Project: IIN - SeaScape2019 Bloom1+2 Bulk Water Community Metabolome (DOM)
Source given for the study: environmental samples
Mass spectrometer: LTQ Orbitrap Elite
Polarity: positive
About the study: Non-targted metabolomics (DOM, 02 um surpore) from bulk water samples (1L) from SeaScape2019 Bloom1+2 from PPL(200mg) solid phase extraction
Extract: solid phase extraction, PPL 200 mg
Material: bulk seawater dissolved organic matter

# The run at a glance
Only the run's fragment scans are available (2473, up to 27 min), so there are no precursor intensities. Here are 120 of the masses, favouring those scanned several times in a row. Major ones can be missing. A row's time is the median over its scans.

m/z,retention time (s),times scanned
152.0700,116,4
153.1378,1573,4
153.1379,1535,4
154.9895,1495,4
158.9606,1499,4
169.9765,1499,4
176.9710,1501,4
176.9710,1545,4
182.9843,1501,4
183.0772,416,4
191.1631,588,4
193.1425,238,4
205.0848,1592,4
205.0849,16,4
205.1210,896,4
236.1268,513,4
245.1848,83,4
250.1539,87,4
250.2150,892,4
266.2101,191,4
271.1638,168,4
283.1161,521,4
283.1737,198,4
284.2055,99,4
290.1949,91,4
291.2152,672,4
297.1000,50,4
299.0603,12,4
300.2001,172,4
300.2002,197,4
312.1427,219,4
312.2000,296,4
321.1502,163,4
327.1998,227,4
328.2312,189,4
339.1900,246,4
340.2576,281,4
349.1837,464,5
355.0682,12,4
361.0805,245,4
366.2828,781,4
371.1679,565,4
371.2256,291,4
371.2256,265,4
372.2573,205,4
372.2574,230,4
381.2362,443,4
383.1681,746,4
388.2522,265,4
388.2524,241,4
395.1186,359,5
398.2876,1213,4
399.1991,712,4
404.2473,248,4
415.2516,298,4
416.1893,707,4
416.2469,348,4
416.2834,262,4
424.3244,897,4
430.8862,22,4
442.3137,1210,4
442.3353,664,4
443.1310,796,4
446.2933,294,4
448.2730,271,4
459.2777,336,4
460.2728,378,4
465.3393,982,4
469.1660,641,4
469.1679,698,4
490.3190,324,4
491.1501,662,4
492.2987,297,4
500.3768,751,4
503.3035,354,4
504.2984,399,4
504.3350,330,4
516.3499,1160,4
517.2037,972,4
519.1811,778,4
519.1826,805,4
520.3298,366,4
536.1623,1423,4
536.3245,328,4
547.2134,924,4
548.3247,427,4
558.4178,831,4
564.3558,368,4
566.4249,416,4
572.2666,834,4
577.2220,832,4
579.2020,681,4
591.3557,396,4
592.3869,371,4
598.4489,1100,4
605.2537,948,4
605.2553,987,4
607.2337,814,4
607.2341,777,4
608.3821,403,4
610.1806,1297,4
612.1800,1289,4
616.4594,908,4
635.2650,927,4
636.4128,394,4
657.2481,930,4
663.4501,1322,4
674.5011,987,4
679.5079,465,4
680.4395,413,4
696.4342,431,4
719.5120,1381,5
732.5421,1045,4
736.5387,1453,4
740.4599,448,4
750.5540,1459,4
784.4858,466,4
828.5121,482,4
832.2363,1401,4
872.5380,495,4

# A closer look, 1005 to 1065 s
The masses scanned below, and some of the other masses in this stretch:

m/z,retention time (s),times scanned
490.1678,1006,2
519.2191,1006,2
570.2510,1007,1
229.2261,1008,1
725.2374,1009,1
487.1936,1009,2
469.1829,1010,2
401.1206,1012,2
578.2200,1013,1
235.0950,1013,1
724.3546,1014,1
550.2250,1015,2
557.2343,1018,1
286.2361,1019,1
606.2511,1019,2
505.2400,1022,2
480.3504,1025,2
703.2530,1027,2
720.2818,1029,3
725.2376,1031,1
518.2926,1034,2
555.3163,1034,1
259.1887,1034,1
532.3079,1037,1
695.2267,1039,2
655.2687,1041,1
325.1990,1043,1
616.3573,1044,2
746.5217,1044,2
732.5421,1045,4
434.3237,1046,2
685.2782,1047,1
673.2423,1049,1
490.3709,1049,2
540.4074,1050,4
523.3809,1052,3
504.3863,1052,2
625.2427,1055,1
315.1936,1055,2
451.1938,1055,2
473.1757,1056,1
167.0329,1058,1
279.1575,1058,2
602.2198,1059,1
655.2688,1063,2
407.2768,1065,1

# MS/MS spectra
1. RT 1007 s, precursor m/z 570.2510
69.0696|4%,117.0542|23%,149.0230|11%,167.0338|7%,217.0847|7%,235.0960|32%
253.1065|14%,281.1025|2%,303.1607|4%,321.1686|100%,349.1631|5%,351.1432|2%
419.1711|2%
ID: Ion C27H40NO12+, likely [M+NH4]+ of C27H36O12; structure open.
Peak assignments: 349.1631 C19H25O6+; 321.1686 C18H25O5+; 253.1065 C13H17O5+; 235.0960 C13H15O4+; 217.0847 C13H13O3+; 167.0338 C8H7O4+; 149.0230 C8H5O3+; 117.0542 C5H9O3+

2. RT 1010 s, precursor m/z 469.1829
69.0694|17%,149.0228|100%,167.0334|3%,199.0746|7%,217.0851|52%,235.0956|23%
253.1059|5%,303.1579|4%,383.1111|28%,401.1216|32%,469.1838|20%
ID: Tentative composition C26H29O8+.
Peak assignments: 469.1838 C26H29O8+ (precursor); 401.1216 C21H21O8+ loss of C5H8; 383.1111 C21H19O7+ loss of C5H10O; 303.1579 C18H23O4+; 253.1059 C13H17O5+; 235.0956 C13H15O4+; 217.0851 C13H13O3+; 199.0746 C13H11O2+; 149.0228 C8H5O3+; 69.0694 C5H9+

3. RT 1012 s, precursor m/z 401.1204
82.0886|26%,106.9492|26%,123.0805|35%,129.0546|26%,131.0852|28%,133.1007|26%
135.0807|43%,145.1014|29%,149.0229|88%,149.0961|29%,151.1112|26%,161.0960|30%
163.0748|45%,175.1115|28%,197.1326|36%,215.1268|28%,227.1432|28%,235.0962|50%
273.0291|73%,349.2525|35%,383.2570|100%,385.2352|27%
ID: Tentative composition C21H21O8+. This scan alone may not settle the call.
Peak assignments: 235.0962 C13H15O4+; 197.1326 C15H17+; 175.1115 C12H15O+; 163.0748 C10H11O2+; 161.0960 C11H13O+; 151.1112 C10H15O+; 149.0961 C10H13O+; 149.0229 C8H5O3+; 145.1014 C11H13+; 135.0807 C9H11O+; 133.1007 C10H13+; 131.0852 C10H11+; 129.0546 C6H9O3+; 123.0805 C8H11O+

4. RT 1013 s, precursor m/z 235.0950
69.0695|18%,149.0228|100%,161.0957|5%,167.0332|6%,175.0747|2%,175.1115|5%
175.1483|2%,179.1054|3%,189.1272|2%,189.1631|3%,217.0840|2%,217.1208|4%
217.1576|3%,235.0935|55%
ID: Ion formula C13H15O4+; adduct and structure open.
Peak assignments: 235.0935 C13H15O4+ (precursor); 167.0332 C8H7O4+ loss of C5H8; 161.0957 C11H13O+ loss of C2H2O3; 149.0228 C8H5O3+ loss of C5H10O; 69.0695 C5H9+

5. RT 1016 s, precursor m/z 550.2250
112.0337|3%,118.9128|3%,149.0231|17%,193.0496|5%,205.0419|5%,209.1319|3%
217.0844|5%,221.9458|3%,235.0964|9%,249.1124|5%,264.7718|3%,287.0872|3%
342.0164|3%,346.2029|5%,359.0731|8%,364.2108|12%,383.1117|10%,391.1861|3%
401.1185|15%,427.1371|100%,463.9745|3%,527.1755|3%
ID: Ion C27H36NO11+, likely [M+NH4]+ of C27H32O11; structure open. Some main peaks are unassigned, so the spectrum may be mixed.

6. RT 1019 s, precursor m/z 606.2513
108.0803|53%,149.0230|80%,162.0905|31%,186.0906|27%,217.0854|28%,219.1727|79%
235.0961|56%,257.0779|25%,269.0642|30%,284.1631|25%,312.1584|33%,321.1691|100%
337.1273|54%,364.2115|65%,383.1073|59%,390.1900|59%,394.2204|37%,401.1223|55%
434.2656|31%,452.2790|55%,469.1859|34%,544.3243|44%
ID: Tentative composition C30H40NO12+.
Peak assignments: 469.1859 C29H27NO5+•; 401.1223 C21H21O8+; 394.2204 C21H32NO6+; 390.1900 C21H28NO6+; 364.2115 C20H30NO5+; 337.1273 C17H21O7+; 321.1691 C18H25O5+; 312.1584 C19H22NO3+; 284.1631 C18H22NO2+; 269.0642 C12H13O7+; 235.0961 C13H15O4+; 219.1727 C15H23O+; 217.0854 C13H13O3+; 186.0906 C12H12NO+; 162.0905 C10H12NO+; 149.0230 C8H5O3+

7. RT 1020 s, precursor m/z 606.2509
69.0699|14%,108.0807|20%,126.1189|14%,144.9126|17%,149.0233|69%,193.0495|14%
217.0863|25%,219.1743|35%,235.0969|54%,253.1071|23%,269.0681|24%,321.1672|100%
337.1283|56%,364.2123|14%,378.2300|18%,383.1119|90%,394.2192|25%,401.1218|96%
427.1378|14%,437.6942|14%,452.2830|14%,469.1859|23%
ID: Ion formula C30H40NO12+; adduct and structure open.

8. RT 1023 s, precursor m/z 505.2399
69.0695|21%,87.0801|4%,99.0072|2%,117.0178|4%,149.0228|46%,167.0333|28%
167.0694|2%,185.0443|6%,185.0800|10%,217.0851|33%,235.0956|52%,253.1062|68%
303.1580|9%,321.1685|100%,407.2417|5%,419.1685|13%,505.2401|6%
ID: Tentative composition C27H37O9+.
Peak assignments: 505.2401 C27H37O9+ (precursor); 419.1685 C22H27O8+ loss of C5H10O; 407.2417 C23H35O6+ loss of C4H2O3; 321.1685 C18H25O5+; 303.1580 C18H23O4+; 253.1062 C13H17O5+; 235.0956 C13H15O4+; 217.0851 C13H13O3+; 185.0800 C9H13O4+; 185.0443 C8H9O5+; 167.0333 C8H7O4+; 149.0228 C8H5O3+; 87.0801 C5H11O+; 69.0695 C5H9+

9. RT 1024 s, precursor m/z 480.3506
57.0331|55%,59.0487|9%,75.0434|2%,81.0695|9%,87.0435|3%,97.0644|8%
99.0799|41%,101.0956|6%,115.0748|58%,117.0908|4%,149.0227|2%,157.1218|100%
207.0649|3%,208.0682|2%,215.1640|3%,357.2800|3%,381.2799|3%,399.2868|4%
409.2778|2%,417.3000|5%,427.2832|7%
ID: Ion C24H50NO8+, likely [M+NH4]+ of C24H46O8; structure open.
Peak assignments: 157.1218 C9H17O2+; 115.0748 C6H11O2+; 101.0956 C6H13O+; 99.0799 C6H11O+; 97.0644 C6H9O+; 81.0695 C6H9+; 59.0487 C3H7O+; 57.0331 C3H5O+

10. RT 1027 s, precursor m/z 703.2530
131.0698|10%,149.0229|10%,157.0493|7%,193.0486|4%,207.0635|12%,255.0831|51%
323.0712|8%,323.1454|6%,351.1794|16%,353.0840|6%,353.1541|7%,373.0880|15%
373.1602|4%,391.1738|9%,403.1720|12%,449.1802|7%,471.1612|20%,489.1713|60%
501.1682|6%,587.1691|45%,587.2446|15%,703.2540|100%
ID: Ion C33H44NaO15+, likely [M+Na]+ of C33H44O15; structure open.
Peak assignments: 703.2540 C33H44NaO15+ (precursor); 489.1713 C23H30NaO10+; 471.1612 C23H28NaO9+; 449.1802 C23H29O9+; 403.1720 C20H28NaO7+; 391.1738 C21H27O7+; 373.1602 C19H26NaO6+; 373.0880 C17H18NaO8+; 353.0840 C14H18NaO9+; 351.1794 C19H27O6+; 323.1454 C15H24NaO6+; 255.0831 C10H16NaO6+; 193.0486 C10H9O4+; 157.0493 C7H9O4+; 149.0229 C8H5O3+; 131.0698 C6H11O3+

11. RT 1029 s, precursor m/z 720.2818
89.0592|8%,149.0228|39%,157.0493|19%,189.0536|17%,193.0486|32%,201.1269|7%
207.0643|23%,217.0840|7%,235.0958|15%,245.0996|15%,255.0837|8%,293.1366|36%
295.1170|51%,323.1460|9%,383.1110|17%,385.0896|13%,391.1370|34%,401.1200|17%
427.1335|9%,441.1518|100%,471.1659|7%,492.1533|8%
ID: Ion C35H46NO15+, likely [M+NH4]+ of C35H42O15; structure open.
Peak assignments: 441.1518 C24H25O8+; 391.1370 C20H23O8+; 385.0896 C20H17O8+; 383.1110 C21H19O7+; 295.1170 C15H19O6+; 293.1366 C16H21O5+; 235.0958 C13H15O4+; 207.0643 C11H11O4+; 201.1269 C14H17O+; 193.0486 C10H9O4+; 189.0536 C11H9O3+; 157.0493 C7H9O4+; 149.0228 C8H5O3+; 89.0592 C4H9O2+

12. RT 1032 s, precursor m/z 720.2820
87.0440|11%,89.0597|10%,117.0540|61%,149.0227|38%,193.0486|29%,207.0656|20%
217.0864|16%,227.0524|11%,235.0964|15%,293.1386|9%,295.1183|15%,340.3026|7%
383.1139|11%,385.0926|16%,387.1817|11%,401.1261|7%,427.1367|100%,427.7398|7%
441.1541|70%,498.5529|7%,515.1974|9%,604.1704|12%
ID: Ion C35H46NO15+, likely [M+NH4]+ of C35H42O15; structure open. This scan alone may not settle the call.
Peak assignments: 441.1541 C24H25O8+; 427.1367 C23H23O8+; 401.1261 C14H25O13+; 387.1817 C25H25NO3+•; 385.0926 C23H15NO5+•; 383.1139 C24H17NO4+•; 295.1183 C18H17NO3+•; 235.0964 C13H15O4+; 193.0486 C10H9O4+; 149.0227 C8H5O3+; 117.0540 C5H9O3+; 89.0597 C4H9O2+; 87.0440 C4H7O2+

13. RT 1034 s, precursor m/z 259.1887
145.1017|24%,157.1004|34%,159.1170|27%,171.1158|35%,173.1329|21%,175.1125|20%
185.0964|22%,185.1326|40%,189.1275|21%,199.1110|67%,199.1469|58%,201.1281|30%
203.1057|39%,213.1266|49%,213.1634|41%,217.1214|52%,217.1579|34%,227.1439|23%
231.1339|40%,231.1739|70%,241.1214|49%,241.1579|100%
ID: No annotation.

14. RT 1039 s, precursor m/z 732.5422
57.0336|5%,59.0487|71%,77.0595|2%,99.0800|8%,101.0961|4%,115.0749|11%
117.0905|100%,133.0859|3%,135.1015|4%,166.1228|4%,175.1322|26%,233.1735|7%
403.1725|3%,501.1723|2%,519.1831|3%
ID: PPG (12), CC(O)COC(C)COC(C)COC(C)COC(C)COC(C)COC(C)COC(C)COC(C)COC(C)COC(C)COC(C)CO; C36H74O13, [M+NH4]+. No standard was run. Likely class: Organooxygen compounds.
Ranked candidates for C36H74O13 [M+NH4]+: 0.93 PPG (12), CC(O)COC(C)COC(C)COC(C)COC(C)COC(C)COC(C)COC(C)COC(C)COC(C)COC(C)COC(C)CO; 0.07 none of these
Peak assignments: 233.1735 C12H25O4+; 175.1322 C9H19O3+; 117.0905 C6H13O2+; 115.0749 C6H11O2+; 99.0800 C6H11O+; 59.0487 C3H7O+; 57.0336 C3H5O+

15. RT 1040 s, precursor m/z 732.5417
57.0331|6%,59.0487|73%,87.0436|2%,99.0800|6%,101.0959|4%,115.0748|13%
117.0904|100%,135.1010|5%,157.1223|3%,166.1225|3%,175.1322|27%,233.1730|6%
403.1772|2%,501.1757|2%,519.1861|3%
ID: PPG (12), CC(O)COC(C)COC(C)COC(C)COC(C)COC(C)COC(C)COC(C)COC(C)COC(C)COC(C)COC(C)CO; C36H74O13, [M+NH4]+. No standard was run.
Ranked candidates for C36H74O13 [M+NH4]+: 0.92 PPG (12), CC(O)COC(C)COC(C)COC(C)COC(C)COC(C)COC(C)COC(C)COC(C)COC(C)COC(C)COC(C)CO; 0.08 none of these
Peak assignments: 233.1730 C12H25O4+; 175.1322 C9H19O3+; 135.1010 C6H15O3+; 117.0904 C6H13O2+; 115.0748 C6H11O2+; 99.0800 C6H11O+; 59.0487 C3H7O+; 57.0331 C3H5O+

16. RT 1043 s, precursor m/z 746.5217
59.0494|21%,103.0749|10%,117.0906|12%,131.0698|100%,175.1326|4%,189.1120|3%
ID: Ion C36H76NO14+, likely [M+NH4]+ of C36H72O14; structure open. Likely class: Organooxygen compounds.
Ranked candidates for C36H72O14 [M+NH4]+: 0.16 CC(O)COC(C)COC(C)COC(C)COC(C)COC(C)COC(C)COC(C)COC(C)COC(C)COC(C)COCCC(=O)O; 0.84 none of these
Peak assignments: 131.0698 C6H11O3+; 117.0906 C6H13O2+; 103.0749 C5H11O2+; 59.0494 C3H7O+

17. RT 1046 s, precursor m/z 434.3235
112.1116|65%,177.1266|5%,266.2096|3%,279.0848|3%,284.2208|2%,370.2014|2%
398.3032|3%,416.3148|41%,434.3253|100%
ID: Ion formula C26H44NO4+; adduct and structure open.
Peak assignments: 434.3253 C26H44NO4+ (precursor); 416.3148 C26H42NO3+ loss of H2O; 398.3032 C26H40NO2+ loss of 2 H2O; 266.2096 C16H28NO2+; 177.1266 C12H17O+; 112.1116 C7H14N+

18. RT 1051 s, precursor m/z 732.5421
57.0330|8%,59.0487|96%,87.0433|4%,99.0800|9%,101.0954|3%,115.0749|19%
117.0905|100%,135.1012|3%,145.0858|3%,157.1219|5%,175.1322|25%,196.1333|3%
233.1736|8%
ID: PPG (12), CC(O)COC(C)COC(C)COC(C)COC(C)COC(C)COC(C)COC(C)COC(C)COC(C)COC(C)COC(C)CO; C36H74O13, [M+NH4]+. No standard was run.
Ranked candidates for C36H74O13 [M+NH4]+: 0.94 PPG (12), CC(O)COC(C)COC(C)COC(C)COC(C)COC(C)COC(C)COC(C)COC(C)COC(C)COC(C)COC(C)CO; 0.06 none of these
Peak assignments: 233.1736 C12H25O4+; 175.1322 C9H19O3+; 157.1219 C9H17O2+; 117.0905 C6H13O2+; 115.0749 C6H11O2+; 99.0800 C6H11O+; 59.0487 C3H7O+; 57.0330 C3H5O+

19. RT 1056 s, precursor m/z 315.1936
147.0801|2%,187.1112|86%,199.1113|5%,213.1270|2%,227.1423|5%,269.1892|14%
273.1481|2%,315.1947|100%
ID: Putatively 1,4a-dimethyl-9-oxo-7-propan-2-yl-3,4,10,10a-tetrahydro-2H-phenanthrene-1-carboxylic acid (C20H26O3, [M+H]+): CC(C)c1ccc2c(c1)C(=O)CC1C(C)(C(=O)O)CCCC21C.
Peak assignments: 315.1947 C20H27O3+ (precursor); 273.1481 C17H21O3+ loss of C3H6; 269.1892 C19H25O+ loss of CH2O2; 227.1423 C16H19O+ loss of C4H8O2; 213.1270 C15H17O+; 199.1113 C14H15O+; 187.1112 C13H15O+; 147.0801 C10H11O+

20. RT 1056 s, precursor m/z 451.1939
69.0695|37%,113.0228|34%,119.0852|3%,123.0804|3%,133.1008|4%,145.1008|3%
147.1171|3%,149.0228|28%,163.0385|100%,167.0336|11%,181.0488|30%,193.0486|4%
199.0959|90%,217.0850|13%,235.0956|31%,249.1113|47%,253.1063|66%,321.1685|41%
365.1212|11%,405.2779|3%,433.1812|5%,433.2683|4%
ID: Ion formula C23H31O9+; adduct and structure open. Likely class: Benzene and substituted derivatives.
Peak assignments: 365.1212 C18H21O8+ loss of C5H10O; 321.1685 C18H25O5+; 253.1063 C13H17O5+; 249.1113 C14H17O4+; 235.0956 C13H15O4+; 217.0850 C13H13O3+; 199.0959 C10H15O4+; 181.0488 C9H9O4+; 167.0336 C8H7O4+; 163.0385 C9H7O3+; 149.0228 C8H5O3+; 113.0228 C5H5O3+; 69.0695 C5H9+

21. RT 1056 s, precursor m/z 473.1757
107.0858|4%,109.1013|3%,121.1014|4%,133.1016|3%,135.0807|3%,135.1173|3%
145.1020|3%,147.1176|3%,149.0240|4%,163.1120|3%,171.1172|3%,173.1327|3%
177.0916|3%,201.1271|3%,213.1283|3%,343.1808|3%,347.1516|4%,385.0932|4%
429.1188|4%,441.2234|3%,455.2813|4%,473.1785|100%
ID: Ion formula C23H30NaO9+; adduct and structure open. This ion alone may not settle the call.

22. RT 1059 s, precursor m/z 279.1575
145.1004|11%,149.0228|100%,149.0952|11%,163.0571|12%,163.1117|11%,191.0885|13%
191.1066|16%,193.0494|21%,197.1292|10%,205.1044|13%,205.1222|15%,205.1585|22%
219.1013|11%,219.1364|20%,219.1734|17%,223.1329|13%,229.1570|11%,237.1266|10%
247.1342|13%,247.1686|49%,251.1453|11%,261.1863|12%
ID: Ion C16H23O4+, likely [M+H]+ of C16H22O4; structure open.
Ranked candidates for C16H22O4 [M+H]+: 0.16 Dibutyl phthalate, CCCCOC(=O)c1ccccc1C(=O)OCCCC; 0.06 Diisobutyl phthalate, CC(C)COC(=O)c1ccccc1C(=O)OCC(C)C; 0.03 Octyl hydrogen phthalate, CCCCCCCCOC(=O)c1ccccc1C(=O)O; 0.03 MEHP, CCCCC(CC)COC(=O)c1ccccc1C(=O)O; 0.72 none of these
Peak assignments: 223.1329 C13H19O3+ loss of C3H4O; 219.1364 C14H19O2+ loss of C2H4O2; 219.1013 C13H15O3+ loss of C3H8O; 205.1585 C14H21O+ loss of C2H2O3; 205.1222 C13H17O2+ loss of C3H6O2; 193.0494 C10H9O4+ loss of C6H14; 191.1066 C12H15O2+ loss of C4H8O2; 163.1117 C11H15O+; 149.0952 C10H13O+; 149.0228 C8H5O3+; 145.1004 C11H13+

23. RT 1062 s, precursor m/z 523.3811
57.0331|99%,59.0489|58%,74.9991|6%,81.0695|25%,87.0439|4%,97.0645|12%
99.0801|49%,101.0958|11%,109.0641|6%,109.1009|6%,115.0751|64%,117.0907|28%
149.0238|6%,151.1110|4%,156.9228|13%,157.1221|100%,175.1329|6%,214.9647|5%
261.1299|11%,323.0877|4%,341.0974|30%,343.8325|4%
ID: Ion C27H55O9+, likely [M+H]+ of C27H54O9; structure open.
Ranked candidates: 0.16 PPG (9), CC(O)COC(C)COC(C)COC(C)COC(C)COC(C)COC(C)COC(C)COC(C)CO as [M+H-H2O]+; 0.14 C=CCOCC(C)OCC(C)OCC(C)OCC(C)OCC(C)OCC(C)OCC(C)OCC(C)O as [M+H]+ (in silico); 0.03 C=CCOC(C)COC(C)COC(C)COC(C)COC(C)COC(C)COC(C)COC(C)CO as [M+H]+ (in silico); 0.67 none of these
Peak assignments: 175.1329 C9H19O3+; 157.1221 C9H17O2+; 149.0238 C8H5O3+; 117.0907 C6H13O2+; 115.0751 C6H11O2+; 109.1009 C8H13+; 109.0641 C7H9O+; 101.0958 C6H13O+; 99.0801 C6H11O+; 97.0645 C6H9O+; 87.0439 C4H7O2+; 81.0695 C6H9+; 59.0489 C3H7O+; 57.0331 C3H5O+

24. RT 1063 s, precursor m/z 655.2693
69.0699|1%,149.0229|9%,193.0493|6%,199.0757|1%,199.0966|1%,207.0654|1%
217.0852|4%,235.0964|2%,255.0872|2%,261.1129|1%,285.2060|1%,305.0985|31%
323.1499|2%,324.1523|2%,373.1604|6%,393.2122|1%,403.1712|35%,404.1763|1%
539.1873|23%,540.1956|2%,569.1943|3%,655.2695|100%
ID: Ion C33H44NaO12+, likely [M+Na]+ of C33H44O12; structure open.
Peak assignments: 655.2695 C33H44NaO12+ (precursor); 539.1873 C27H32NaO10+; 403.1712 C20H28NaO7+; 373.1604 C19H26NaO6+; 305.0985 C14H18NaO6+; 285.2060 C16H29O4+; 235.0964 C13H15O4+; 217.0852 C13H13O3+; 193.0493 C10H9O4+; 149.0229 C8H5O3+

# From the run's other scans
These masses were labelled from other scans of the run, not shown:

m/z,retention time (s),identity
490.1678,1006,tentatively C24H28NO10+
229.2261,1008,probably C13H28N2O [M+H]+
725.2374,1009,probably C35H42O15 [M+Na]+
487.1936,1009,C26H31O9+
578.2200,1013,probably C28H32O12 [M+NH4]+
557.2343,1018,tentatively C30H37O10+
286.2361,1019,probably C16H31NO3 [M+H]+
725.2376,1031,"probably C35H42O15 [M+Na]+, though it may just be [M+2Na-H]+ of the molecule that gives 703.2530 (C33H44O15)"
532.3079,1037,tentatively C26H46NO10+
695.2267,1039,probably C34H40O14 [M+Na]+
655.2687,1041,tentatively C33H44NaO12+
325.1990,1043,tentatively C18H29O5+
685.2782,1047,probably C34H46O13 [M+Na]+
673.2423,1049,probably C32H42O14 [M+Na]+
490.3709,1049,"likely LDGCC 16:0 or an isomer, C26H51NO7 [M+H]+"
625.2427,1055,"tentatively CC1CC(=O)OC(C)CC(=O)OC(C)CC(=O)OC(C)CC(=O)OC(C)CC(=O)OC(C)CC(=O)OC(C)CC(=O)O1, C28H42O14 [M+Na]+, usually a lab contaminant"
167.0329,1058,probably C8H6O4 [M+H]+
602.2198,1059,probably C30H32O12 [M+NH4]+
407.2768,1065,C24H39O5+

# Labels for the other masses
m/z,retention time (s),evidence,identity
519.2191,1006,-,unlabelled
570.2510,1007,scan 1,probably C27H36O12 [M+NH4]+
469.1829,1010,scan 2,tentatively C26H29O8+
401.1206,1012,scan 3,tentatively C21H21O8+
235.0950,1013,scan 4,C13H15O4+
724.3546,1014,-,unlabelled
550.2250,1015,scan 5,probably C27H32O11 [M+NH4]+ (the spectrum may be mixed)
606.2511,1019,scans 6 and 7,tentatively C30H40NO12+
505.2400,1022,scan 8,tentatively C27H37O9+
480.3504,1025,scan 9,probably C24H46O8 [M+NH4]+
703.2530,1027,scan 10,probably C33H44O15 [M+Na]+
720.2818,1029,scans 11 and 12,probably C35H42O15 [M+NH4]+
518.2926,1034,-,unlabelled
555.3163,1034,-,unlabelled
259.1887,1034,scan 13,unlabelled
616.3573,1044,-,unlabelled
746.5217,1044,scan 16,probably C36H72O14 [M+NH4]+
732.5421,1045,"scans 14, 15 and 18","PPG (12), C36H74O13 [M+NH4]+, usually a lab contaminant"
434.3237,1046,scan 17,C26H44NO4+
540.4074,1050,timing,probably [M+NH4]+ of the molecule that gives 523.3809 (C27H54O9)
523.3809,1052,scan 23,probably C27H54O9 [M+H]+
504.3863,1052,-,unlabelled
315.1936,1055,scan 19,"putatively 1,4a-dimethyl-9-oxo-7-propan-2-yl-3,4,10,10a-tetrahydro-2H-phenanthrene-1-carboxylic acid, C20H26O3 [M+H]+"
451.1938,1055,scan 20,C23H31O9+
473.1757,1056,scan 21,probably C23H30NaO9+
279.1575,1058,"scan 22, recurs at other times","probably C16H22O4 [M+H]+ (perhaps background, or a peak's tail)"
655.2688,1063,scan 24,probably C33H44O12 [M+Na]+

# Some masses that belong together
- At 1052 s, 2 masses probably come from one molecule, C27H54O9: 523.3809 [M+H]+ and 540.4074 [M+NH4]+.